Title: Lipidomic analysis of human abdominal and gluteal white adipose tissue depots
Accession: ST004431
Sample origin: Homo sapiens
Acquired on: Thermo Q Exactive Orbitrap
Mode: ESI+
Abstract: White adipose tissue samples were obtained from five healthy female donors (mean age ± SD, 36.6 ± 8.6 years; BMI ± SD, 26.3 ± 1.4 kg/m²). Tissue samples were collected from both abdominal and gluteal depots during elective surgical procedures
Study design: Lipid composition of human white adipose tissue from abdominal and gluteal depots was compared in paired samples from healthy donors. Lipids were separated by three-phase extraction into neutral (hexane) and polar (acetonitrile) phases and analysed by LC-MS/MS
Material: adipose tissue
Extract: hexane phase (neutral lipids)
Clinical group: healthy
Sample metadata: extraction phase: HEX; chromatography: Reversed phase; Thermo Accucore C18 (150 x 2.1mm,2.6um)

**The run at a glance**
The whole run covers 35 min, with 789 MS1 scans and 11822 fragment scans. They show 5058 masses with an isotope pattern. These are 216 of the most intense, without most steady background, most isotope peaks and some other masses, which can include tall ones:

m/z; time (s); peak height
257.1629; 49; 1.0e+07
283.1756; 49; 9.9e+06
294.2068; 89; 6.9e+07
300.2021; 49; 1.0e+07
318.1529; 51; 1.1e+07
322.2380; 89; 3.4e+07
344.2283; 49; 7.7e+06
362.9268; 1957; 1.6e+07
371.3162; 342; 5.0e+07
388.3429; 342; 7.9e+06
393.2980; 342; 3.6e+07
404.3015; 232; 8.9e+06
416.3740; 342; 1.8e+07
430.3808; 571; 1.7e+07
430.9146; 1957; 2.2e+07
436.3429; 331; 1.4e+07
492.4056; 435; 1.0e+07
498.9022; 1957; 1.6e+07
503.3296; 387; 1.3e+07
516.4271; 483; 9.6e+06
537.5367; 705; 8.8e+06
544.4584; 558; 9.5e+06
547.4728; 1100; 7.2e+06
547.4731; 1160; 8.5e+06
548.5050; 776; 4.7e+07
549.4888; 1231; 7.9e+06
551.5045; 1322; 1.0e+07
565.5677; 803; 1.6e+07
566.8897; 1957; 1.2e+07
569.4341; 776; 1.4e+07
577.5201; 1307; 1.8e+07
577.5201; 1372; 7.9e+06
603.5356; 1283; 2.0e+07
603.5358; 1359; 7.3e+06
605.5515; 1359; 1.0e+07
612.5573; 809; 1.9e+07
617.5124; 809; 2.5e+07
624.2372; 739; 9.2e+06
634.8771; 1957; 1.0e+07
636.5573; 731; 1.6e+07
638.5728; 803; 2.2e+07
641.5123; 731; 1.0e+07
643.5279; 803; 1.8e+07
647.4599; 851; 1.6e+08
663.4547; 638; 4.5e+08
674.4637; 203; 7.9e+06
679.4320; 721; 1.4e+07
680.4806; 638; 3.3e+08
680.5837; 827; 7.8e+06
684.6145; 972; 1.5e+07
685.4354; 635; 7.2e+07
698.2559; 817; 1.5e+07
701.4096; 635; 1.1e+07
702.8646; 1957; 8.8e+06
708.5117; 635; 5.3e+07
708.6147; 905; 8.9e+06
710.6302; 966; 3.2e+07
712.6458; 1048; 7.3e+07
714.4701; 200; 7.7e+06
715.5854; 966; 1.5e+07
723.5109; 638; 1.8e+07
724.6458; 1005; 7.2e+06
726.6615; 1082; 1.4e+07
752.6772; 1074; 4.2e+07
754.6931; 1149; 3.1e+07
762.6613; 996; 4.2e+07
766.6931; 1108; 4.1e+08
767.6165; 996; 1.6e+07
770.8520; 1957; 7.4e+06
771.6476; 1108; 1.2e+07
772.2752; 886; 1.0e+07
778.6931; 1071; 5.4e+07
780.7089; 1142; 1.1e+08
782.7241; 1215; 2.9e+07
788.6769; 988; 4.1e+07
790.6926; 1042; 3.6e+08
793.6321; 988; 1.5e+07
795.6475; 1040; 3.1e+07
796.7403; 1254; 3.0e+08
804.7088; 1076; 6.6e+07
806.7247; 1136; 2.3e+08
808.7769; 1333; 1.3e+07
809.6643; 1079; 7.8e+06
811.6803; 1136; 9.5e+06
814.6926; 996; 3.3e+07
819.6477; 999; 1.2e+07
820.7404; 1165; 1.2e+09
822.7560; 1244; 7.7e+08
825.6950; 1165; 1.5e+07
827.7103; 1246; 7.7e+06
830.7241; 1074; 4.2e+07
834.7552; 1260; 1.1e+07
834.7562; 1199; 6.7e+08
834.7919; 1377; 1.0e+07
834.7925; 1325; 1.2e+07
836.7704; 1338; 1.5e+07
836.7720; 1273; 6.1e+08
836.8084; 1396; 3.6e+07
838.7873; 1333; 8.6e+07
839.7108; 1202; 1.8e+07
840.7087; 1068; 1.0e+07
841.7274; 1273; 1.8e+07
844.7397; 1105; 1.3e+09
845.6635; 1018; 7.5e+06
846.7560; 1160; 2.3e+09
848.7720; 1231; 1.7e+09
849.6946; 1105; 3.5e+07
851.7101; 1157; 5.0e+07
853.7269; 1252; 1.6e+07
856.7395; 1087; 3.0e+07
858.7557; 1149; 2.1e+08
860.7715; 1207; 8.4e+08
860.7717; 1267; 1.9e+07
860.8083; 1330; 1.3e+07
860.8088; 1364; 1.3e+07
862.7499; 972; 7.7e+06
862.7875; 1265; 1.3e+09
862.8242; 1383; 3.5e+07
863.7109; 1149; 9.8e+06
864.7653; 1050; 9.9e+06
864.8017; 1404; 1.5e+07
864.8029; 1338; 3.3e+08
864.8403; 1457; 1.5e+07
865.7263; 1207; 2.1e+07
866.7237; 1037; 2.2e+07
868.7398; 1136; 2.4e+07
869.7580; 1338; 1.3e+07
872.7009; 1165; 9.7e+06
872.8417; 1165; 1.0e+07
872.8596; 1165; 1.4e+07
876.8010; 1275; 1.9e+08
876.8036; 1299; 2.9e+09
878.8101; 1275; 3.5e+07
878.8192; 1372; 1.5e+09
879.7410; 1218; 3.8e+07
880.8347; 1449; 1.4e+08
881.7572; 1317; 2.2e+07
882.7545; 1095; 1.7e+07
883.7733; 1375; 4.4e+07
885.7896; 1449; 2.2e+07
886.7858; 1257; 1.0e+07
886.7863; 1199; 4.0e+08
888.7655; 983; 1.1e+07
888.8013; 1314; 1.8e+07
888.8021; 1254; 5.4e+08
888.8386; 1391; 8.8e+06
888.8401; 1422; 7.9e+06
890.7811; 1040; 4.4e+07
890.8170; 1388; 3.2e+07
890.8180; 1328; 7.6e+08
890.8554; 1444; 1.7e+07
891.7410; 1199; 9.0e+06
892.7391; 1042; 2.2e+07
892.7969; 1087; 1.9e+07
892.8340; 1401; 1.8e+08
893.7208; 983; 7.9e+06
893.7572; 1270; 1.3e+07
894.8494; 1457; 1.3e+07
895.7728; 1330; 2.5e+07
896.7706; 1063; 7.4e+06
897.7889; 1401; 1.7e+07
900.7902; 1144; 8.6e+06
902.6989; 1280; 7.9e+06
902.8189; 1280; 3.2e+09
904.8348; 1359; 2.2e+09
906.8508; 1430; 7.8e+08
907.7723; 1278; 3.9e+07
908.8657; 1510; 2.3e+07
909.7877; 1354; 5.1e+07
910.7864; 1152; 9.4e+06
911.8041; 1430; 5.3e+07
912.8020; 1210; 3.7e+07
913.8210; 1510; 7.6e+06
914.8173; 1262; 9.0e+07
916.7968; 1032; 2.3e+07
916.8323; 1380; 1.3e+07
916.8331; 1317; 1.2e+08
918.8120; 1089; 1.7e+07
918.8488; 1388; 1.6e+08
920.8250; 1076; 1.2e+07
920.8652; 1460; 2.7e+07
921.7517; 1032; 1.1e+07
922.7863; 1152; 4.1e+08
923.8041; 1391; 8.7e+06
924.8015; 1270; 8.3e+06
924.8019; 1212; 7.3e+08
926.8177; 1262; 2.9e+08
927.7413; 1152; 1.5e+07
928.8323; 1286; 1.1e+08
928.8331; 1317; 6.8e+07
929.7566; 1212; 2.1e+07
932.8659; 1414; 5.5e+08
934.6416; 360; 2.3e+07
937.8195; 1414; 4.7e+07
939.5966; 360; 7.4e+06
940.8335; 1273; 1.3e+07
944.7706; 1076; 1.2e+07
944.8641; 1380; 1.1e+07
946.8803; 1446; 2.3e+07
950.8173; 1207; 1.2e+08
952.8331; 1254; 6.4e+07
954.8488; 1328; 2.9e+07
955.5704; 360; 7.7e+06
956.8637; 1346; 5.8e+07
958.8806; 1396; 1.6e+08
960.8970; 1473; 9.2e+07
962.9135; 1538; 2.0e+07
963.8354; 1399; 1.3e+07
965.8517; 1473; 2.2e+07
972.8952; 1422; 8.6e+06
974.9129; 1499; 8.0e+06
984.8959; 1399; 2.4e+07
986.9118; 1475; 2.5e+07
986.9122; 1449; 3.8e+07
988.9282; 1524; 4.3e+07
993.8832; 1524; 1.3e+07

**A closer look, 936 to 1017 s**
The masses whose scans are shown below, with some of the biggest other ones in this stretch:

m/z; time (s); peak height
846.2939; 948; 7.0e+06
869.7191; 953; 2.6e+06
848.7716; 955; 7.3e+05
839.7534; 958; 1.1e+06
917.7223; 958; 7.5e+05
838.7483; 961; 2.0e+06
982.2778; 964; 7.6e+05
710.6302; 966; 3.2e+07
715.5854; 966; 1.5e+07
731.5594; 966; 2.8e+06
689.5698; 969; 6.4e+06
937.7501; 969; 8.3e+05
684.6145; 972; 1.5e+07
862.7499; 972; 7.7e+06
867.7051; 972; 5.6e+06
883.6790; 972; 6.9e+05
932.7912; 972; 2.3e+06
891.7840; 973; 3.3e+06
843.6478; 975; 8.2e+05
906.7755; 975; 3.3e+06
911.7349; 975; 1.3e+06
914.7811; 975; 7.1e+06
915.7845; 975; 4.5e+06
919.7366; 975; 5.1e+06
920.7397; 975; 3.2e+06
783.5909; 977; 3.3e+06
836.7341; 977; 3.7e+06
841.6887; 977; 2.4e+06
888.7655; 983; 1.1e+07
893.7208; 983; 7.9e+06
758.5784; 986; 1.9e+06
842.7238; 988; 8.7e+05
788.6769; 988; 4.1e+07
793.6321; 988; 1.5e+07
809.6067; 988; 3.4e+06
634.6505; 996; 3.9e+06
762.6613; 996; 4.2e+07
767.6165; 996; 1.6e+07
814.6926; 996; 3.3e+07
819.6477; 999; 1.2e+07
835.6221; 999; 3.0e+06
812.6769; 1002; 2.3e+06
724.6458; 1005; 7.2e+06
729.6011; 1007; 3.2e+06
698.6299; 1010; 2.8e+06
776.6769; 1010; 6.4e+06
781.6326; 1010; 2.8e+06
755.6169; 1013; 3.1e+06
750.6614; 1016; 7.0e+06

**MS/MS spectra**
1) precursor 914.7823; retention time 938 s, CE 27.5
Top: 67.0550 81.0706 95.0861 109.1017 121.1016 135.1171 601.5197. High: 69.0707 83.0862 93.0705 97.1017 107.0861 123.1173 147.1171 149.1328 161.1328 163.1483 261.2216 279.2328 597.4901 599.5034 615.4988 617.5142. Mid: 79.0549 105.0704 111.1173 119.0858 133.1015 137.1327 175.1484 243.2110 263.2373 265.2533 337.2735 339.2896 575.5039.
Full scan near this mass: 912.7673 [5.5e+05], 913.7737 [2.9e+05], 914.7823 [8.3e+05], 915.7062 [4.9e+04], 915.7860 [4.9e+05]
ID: C57H104NO7+; most likely C57H100O7 as [M+NH4]+. No structure assigned. Estimated probability 0.95.
Annotated peaks: 67.0550: C5H7+; 69.0707: C5H9+; 79.0549: C6H7+; 81.0706: C6H9+; 83.0862: C6H11+; 93.0705: C7H9+; 95.0861: C7H11+; 97.1017: C7H13+; 105.0704: C8H9+; 107.0861: C8H11+; 109.1017: C8H13+; 111.1173: C8H15+; 119.0858: C9H11+; 133.1015: C10H13+; 147.1171: C11H15+; 161.1328: C12H17+; 163.1483: C12H19+; 175.1484: C13H19+; 243.2110: C18H27+; 261.2216: C18H29O+; 263.2373: C18H31O+; 265.2533: C18H33O+; 279.2328: C18H31O2+; 597.4901: C39H65O4+

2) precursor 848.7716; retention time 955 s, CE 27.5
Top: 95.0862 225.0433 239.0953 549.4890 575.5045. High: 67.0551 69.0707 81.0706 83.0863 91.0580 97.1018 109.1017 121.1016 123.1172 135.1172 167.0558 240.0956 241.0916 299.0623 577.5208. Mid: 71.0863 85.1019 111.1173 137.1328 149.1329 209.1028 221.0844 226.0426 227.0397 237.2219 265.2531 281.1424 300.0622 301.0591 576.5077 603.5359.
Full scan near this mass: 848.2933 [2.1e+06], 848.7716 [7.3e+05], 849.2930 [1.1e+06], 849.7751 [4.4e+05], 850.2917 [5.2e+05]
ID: Composition C53H102NO6+; not identified further. Estimated probability 0.96. Likely class: Glycerolipids. The spectrum may be mixed.
Annotated peaks: 67.0551: C5H7+; 69.0707: C5H9+; 71.0863: C5H11+; 81.0706: C6H9+; 83.0863: C6H11+; 85.1019: C6H13+; 95.0862: C7H11+; 97.1018: C7H13+; 109.1017: C8H13+; 111.1173: C8H15+; 167.0558: C5H11O6+; 209.1028: C8H17O6+; 237.2219: C16H29O+; 265.2531: C18H33O+; 549.4890: C35H65O4+; 575.5045: C37H67O4+; 577.5208: C37H69O4+; 603.5359: C39H71O4+

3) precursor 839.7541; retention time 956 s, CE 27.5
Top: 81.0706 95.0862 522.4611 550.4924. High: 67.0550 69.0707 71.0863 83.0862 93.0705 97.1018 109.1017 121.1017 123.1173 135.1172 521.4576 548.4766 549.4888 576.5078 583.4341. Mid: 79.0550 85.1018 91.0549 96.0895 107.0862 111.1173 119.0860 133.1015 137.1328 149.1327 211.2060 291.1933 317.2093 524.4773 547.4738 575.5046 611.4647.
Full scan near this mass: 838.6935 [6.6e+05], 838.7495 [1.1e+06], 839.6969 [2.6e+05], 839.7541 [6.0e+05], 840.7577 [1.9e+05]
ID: Composition C51H100NO7+; not identified further. Estimated probability 0.93. Likely class: Glycerolipids. What was isolated is the M+1 isotope of that ion.

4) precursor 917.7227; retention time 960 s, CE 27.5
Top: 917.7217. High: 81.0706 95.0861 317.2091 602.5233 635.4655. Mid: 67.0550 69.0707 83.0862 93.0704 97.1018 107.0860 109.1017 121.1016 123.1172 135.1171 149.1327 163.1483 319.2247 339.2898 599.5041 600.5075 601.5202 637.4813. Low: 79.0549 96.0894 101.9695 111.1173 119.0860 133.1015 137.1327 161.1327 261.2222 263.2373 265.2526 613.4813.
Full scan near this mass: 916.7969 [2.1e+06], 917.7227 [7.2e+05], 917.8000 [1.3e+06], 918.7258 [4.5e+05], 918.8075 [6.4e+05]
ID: Tentative composition C57H98NaO7+. The spectrum may be mixed.
Annotated peaks: 67.0550: C5H7+; 69.0707: C5H9+; 79.0549: C6H7+; 81.0706: C6H9+; 83.0862: C6H11+; 93.0704: C7H9+; 95.0861: C7H11+; 97.1018: C7H13+; 107.0860: C8H11+; 109.1017: C8H13+; 111.1173: C8H15+; 119.0860: C9H11+; 133.1015: C10H13+; 161.1327: C12H17+; 163.1483: C12H19+; 261.2222: C18H29O+; 263.2373: C18H31O+; 317.2091: C18H30NaO3+; 339.2898: C21H39O3+; 599.5041: C37H68NaO4+; 613.4813: C37H66NaO5+; 635.4655: C39H64NaO5+; 637.4813: C39H66NaO5+; 917.7217: C57H98NaO7+ (precursor)

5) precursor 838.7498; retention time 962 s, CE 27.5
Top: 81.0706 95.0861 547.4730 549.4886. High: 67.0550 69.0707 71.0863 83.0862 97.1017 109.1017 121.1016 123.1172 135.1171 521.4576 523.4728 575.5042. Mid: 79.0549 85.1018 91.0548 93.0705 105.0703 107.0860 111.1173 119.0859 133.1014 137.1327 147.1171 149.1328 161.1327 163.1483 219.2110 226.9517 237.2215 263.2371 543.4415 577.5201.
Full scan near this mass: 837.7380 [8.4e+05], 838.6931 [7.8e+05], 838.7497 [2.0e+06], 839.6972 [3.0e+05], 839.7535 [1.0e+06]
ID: Tentative composition C51H100NO7+.
Annotated peaks: 67.0550: C5H7+; 69.0707: C5H9+; 71.0863: C5H11+; 79.0549: C6H7+; 81.0706: C6H9+; 83.0862: C6H11+; 85.1018: C6H13+; 91.0548: C7H7+; 93.0705: C7H9+; 95.0861: C7H11+; 97.1017: C7H13+; 105.0703: C8H9+; 107.0860: C8H11+; 109.1017: C8H13+; 111.1173: C8H15+; 119.0859: C9H11+; 133.1014: C10H13+; 147.1171: C11H15+; 161.1327: C12H17+; 163.1483: C12H19+; 219.2110: C16H27+; 237.2215: C16H29O+; 521.4576: C33H61O4+; 523.4728: C33H63O4+; 549.4886: C35H65O4+; 577.5201: C37H69O4+

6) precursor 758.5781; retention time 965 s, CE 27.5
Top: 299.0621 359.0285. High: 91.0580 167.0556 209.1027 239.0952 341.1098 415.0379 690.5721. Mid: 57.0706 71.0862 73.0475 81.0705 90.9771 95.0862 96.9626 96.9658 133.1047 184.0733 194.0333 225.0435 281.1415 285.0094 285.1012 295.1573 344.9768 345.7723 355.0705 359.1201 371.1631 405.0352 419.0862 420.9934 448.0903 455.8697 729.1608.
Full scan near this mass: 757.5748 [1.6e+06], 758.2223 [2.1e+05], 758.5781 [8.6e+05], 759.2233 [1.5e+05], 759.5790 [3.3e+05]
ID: Reads as siloxane background ion. Estimated probability 0.95.

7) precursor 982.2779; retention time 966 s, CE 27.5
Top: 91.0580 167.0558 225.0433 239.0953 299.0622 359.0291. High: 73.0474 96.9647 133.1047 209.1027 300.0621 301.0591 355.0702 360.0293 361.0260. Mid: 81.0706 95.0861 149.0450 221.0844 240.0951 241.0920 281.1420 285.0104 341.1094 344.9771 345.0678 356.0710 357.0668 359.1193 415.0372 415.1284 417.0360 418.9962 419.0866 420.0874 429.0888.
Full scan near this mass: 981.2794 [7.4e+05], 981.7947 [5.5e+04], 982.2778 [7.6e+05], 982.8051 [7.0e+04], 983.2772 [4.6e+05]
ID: Reads as siloxane background ion. Estimated probability 0.95.

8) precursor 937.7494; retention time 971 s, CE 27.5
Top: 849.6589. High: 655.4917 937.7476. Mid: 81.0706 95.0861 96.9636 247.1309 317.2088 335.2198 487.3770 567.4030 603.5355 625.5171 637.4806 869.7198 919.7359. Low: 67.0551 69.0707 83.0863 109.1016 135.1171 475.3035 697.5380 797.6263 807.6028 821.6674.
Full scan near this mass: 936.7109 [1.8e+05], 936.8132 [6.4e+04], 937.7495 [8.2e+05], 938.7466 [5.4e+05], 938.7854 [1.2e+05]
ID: Tentative composition C57H102NaO8+.
Annotated peaks: 67.0551: C5H7+; 81.0706: C6H9+; 83.0863: C6H11+; 95.0861: C7H11+; 247.1309: C13H20NaO3+; 335.2198: C18H32NaO4+; 487.3770: C29H52NaO4+; 567.4030: C34H56NaO5+; 655.4917: C39H68NaO6+; 849.6589: C52H90NaO7+ (loss of C5H12O); 937.7476: C57H102NaO8+ (precursor)

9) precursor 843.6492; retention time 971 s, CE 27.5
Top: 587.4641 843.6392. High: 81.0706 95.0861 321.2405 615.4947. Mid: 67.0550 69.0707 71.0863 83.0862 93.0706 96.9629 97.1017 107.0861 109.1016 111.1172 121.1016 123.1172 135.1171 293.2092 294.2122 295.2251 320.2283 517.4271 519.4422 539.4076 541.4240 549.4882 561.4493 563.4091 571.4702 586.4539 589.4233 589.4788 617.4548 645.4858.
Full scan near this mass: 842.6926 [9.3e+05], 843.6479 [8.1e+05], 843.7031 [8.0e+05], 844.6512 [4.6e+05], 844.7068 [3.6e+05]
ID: Tentative composition C53H88NaO6+. Estimated probability 0.66.
Annotated peaks: 67.0550: C5H7+; 69.0707: C5H9+; 71.0863: C5H11+; 81.0706: C6H9+; 83.0862: C6H11+; 93.0706: C7H9+; 95.0861: C7H11+; 97.1017: C7H13+; 107.0861: C8H11+; 109.1016: C8H13+; 111.1172: C8H15+; 293.2092: C16H30NaO3+; 295.2251: C16H32NaO3+; 321.2405: C18H34NaO3+; 541.4240: C33H58NaO4+; 549.4882: C33H66NaO4+; 563.4091: C35H56NaO4+; 617.4548: C39H62NaO4+

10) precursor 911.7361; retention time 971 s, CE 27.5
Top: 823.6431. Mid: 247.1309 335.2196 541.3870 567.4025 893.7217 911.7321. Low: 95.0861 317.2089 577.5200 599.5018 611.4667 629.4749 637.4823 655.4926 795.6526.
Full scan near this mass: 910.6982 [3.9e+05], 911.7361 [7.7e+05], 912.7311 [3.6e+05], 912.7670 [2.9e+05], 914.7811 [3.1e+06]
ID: Tentative composition C55H100NaO8+.

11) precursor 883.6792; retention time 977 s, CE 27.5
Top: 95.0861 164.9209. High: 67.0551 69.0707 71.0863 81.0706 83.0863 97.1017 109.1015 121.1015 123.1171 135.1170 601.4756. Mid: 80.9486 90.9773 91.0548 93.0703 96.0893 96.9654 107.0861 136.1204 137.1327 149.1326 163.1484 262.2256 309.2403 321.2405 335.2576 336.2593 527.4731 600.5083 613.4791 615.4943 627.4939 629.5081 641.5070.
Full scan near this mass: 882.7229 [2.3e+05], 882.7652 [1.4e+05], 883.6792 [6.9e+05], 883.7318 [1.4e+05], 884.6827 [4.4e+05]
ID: Composition C53H96KO7+; not identified further. This ion alone may not settle the call. Estimated probability 0.92.
Annotated peaks: 67.0551: C5H7+; 69.0707: C5H9+; 71.0863: C5H11+; 81.0706: C6H9+; 83.0863: C6H11+; 91.0548: C7H7+; 93.0703: C7H9+; 95.0861: C7H11+; 97.1017: C7H13+; 107.0861: C8H11+; 109.1015: C8H13+; 163.1484: C12H19+

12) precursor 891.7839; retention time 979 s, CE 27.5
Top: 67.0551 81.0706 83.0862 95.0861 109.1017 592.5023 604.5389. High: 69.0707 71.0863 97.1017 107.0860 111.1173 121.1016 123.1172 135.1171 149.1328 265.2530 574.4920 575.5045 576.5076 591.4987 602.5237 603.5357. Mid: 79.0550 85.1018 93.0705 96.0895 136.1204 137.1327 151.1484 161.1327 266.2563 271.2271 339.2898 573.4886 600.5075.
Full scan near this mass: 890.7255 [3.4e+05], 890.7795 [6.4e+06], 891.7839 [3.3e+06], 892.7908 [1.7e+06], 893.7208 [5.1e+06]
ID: Tentative composition C55H104NO7+.

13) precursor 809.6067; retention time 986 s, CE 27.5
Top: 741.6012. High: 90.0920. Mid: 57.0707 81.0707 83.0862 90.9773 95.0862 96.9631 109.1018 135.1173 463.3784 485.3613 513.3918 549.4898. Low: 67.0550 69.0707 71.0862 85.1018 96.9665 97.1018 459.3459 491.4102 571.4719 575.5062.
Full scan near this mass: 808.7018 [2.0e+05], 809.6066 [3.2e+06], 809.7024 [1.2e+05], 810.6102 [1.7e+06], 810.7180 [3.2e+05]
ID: Composition C49H86KO6+; not identified further. This ion alone may not settle the call.

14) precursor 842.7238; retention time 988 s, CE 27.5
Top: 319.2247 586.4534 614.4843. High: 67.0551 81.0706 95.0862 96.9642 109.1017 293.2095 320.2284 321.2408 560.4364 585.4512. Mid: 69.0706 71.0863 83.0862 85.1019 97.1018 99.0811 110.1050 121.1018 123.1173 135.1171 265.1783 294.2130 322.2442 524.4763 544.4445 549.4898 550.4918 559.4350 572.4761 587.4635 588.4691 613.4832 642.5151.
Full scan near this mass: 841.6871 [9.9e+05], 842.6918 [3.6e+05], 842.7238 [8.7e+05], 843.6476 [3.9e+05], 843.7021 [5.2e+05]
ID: Low-mass fragments fit 109.1017 C8H13+, 99.0811 C6H11O+, 97.1018 C7H13+, 95.0862 C7H11+, 85.1019 C6H13+, 83.0862 C6H11+, 81.0706 C6H9+, 71.0863 C5H11+, 69.0706 C5H9+, 67.0551 C5H7+. No confident formula. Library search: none.

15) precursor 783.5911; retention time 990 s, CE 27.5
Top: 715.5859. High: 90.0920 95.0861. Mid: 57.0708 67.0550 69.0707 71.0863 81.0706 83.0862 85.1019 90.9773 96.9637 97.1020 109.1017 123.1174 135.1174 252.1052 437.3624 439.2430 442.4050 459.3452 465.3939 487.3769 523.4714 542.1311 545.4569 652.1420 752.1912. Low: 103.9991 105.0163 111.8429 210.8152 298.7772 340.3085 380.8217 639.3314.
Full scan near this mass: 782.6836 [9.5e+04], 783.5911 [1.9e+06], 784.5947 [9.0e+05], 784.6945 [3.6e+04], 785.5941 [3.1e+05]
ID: Tentative composition C47H84KO6+. This ion alone may not settle the call.

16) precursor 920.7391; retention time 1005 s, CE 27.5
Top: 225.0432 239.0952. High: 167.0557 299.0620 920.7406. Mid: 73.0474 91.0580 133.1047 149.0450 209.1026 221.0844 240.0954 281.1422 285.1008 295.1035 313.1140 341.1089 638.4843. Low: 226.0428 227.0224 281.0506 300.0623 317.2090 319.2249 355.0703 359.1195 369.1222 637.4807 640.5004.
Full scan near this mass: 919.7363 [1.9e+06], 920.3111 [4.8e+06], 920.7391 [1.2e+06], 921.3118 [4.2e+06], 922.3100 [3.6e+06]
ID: Tentative composition C57H100NaO7+. What was isolated is the M+1 isotope of that ion. The spectrum may be mixed.

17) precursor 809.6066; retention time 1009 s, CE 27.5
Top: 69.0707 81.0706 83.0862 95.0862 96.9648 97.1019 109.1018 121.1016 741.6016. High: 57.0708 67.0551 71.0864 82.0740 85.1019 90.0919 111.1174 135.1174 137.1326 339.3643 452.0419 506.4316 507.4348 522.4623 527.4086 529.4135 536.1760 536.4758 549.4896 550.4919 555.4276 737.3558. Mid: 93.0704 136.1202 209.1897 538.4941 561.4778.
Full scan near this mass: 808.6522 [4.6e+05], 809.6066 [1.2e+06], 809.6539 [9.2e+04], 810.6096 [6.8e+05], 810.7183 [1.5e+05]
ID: Tentative composition C49H86KO6+.
Annotated peaks: 57.0708: C4H9+; 67.0551: C5H7+; 69.0707: C5H9+; 71.0864: C5H11+; 81.0706: C6H9+; 83.0862: C6H11+; 85.1019: C6H13+; 93.0704: C7H9+; 95.0862: C7H11+; 97.1019: C7H13+; 109.1018: C8H13+; 111.1174: C8H15+; 339.3643: C23H47O+; 507.4348: C34H60K+; 527.4086: C29H60KO5+; 536.4758: C36H65K+•; 549.4896: C35H65O4+; 550.4919: C37H67K+•

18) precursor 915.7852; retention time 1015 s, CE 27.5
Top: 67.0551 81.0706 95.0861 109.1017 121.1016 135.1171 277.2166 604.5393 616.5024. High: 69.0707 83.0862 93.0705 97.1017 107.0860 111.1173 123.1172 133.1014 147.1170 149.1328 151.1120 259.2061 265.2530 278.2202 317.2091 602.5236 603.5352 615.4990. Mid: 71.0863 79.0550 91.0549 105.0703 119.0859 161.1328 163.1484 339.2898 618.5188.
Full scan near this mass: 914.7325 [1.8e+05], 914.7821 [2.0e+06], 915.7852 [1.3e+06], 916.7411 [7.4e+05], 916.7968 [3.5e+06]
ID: Tentative composition C57H104NO7+.

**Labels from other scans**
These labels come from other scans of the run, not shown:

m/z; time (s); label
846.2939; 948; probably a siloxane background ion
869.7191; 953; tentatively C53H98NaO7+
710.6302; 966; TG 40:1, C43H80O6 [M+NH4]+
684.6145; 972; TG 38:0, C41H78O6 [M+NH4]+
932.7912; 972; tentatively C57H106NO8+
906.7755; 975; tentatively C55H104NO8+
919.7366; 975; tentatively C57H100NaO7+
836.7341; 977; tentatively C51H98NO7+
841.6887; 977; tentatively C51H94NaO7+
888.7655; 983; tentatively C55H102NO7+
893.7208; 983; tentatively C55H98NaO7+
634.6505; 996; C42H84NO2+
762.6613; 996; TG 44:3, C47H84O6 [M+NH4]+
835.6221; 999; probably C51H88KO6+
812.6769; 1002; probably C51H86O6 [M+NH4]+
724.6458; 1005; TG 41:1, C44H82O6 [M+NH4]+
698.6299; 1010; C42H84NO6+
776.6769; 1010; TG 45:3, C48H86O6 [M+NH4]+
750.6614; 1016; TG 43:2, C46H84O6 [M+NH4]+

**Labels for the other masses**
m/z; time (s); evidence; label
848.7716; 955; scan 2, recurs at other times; C53H102NO6+ (the spectrum may be mixed) (perhaps background, or a peak's tail)
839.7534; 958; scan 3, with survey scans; probably an isotope peak of 838.7483
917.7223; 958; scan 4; tentatively C57H98NaO7+ (the spectrum may be mixed)
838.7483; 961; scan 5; tentatively C51H100NO7+
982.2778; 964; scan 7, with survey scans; probably an isotope peak of 980.2784
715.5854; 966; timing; probably [M+Na]+ of the molecule that gives 710.6302 (TG 40:1)
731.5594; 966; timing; probably [M+K]+ of the molecule that gives 710.6302 (TG 40:1)
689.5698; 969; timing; probably [M+Na]+ of the molecule that gives 684.6145 (TG 38:0)
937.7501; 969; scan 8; tentatively C57H102NaO8+
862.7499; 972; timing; probably [M+NH4]+ of the molecule that gives 883.6790 (C53H96O7)
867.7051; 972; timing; probably [M+Na]+ of the molecule that gives 883.6790 (C53H96O7)
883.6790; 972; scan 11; probably C53H96KO7+, which with 867.7051 and 862.7499 fits [M+K]+ of C53H96O7
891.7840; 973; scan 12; perhaps an isotope peak of C55H104NO7+
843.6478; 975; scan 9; tentatively C53H88NaO6+
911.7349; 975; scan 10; tentatively C55H100NaO8+
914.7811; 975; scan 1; probably C57H100O7 [M+NH4]+
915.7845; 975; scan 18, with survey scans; probably an isotope peak of 914.7811
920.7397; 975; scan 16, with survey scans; probably an isotope peak of 919.7366
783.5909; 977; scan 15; tentatively C47H84KO6+
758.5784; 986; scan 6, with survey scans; probably an isotope peak of 757.5750
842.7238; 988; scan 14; no label
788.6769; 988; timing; probably [M+NH4]+ of the molecule that gives 809.6067 (C49H86O6)
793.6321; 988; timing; probably [M+Na]+ of the molecule that gives 809.6067 (C49H86O6)
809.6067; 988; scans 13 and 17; probably C49H86KO6+, which with 793.6321 and 788.6769 fits [M+K]+ of C49H86O6
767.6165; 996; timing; probably [M+Na]+ of the molecule that gives 762.6613 (TG 44:3)
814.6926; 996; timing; probably [M+NH4]+ of the molecule that gives 835.6221 (C51H88O6)
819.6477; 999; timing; probably [M+Na]+ of the molecule that gives 835.6221 (C51H88O6)
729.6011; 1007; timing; probably [M+Na]+ of the molecule that gives 724.6458 (TG 41:1)
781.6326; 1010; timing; probably [M+Na]+ of the molecule that gives 776.6769 (TG 45:3)
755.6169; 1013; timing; probably [M+Na]+ of the molecule that gives 750.6614 (TG 43:2)

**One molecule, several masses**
- At 966 s, 3 masses probably come from one molecule, TG 40:1 (C43H80O6): 710.6302 [M+NH4]+, 715.5854 [M+Na]+ and 731.5594 [M+K]+.
- At 972 s, 2 masses probably come from one molecule, TG 38:0 (C41H78O6): 684.6145 [M+NH4]+ and 689.5698 [M+Na]+.
- At 972 s, 3 masses probably come from one molecule, C53H96O7: 883.6790 [M+K]+, 867.7051 [M+Na]+ and 862.7499 [M+NH4]+.
- At 988 s, 3 masses probably come from one molecule, C49H86O6: 809.6067 [M+K]+, 793.6321 [M+Na]+ and 788.6769 [M+NH4]+.
- At 996 s, 2 masses probably come from one molecule, TG 44:3 (C47H84O6): 762.6613 [M+NH4]+ and 767.6165 [M+Na]+.
- At 999 s, 3 masses probably come from one molecule, C51H88O6: 835.6221 [M+K]+, 819.6477 [M+Na]+ and 814.6926 [M+NH4]+.
- At 1005 s, 2 masses probably come from one molecule, TG 41:1 (C44H82O6): 724.6458 [M+NH4]+ and 729.6011 [M+Na]+.
- At 1010 s, 2 masses probably come from one molecule, TG 45:3 (C48H86O6): 776.6769 [M+NH4]+ and 781.6326 [M+Na]+.
- At 1016 s, 2 masses probably come from one molecule, TG 43:2 (C46H84O6): 750.6614 [M+NH4]+ and 755.6169 [M+Na]+.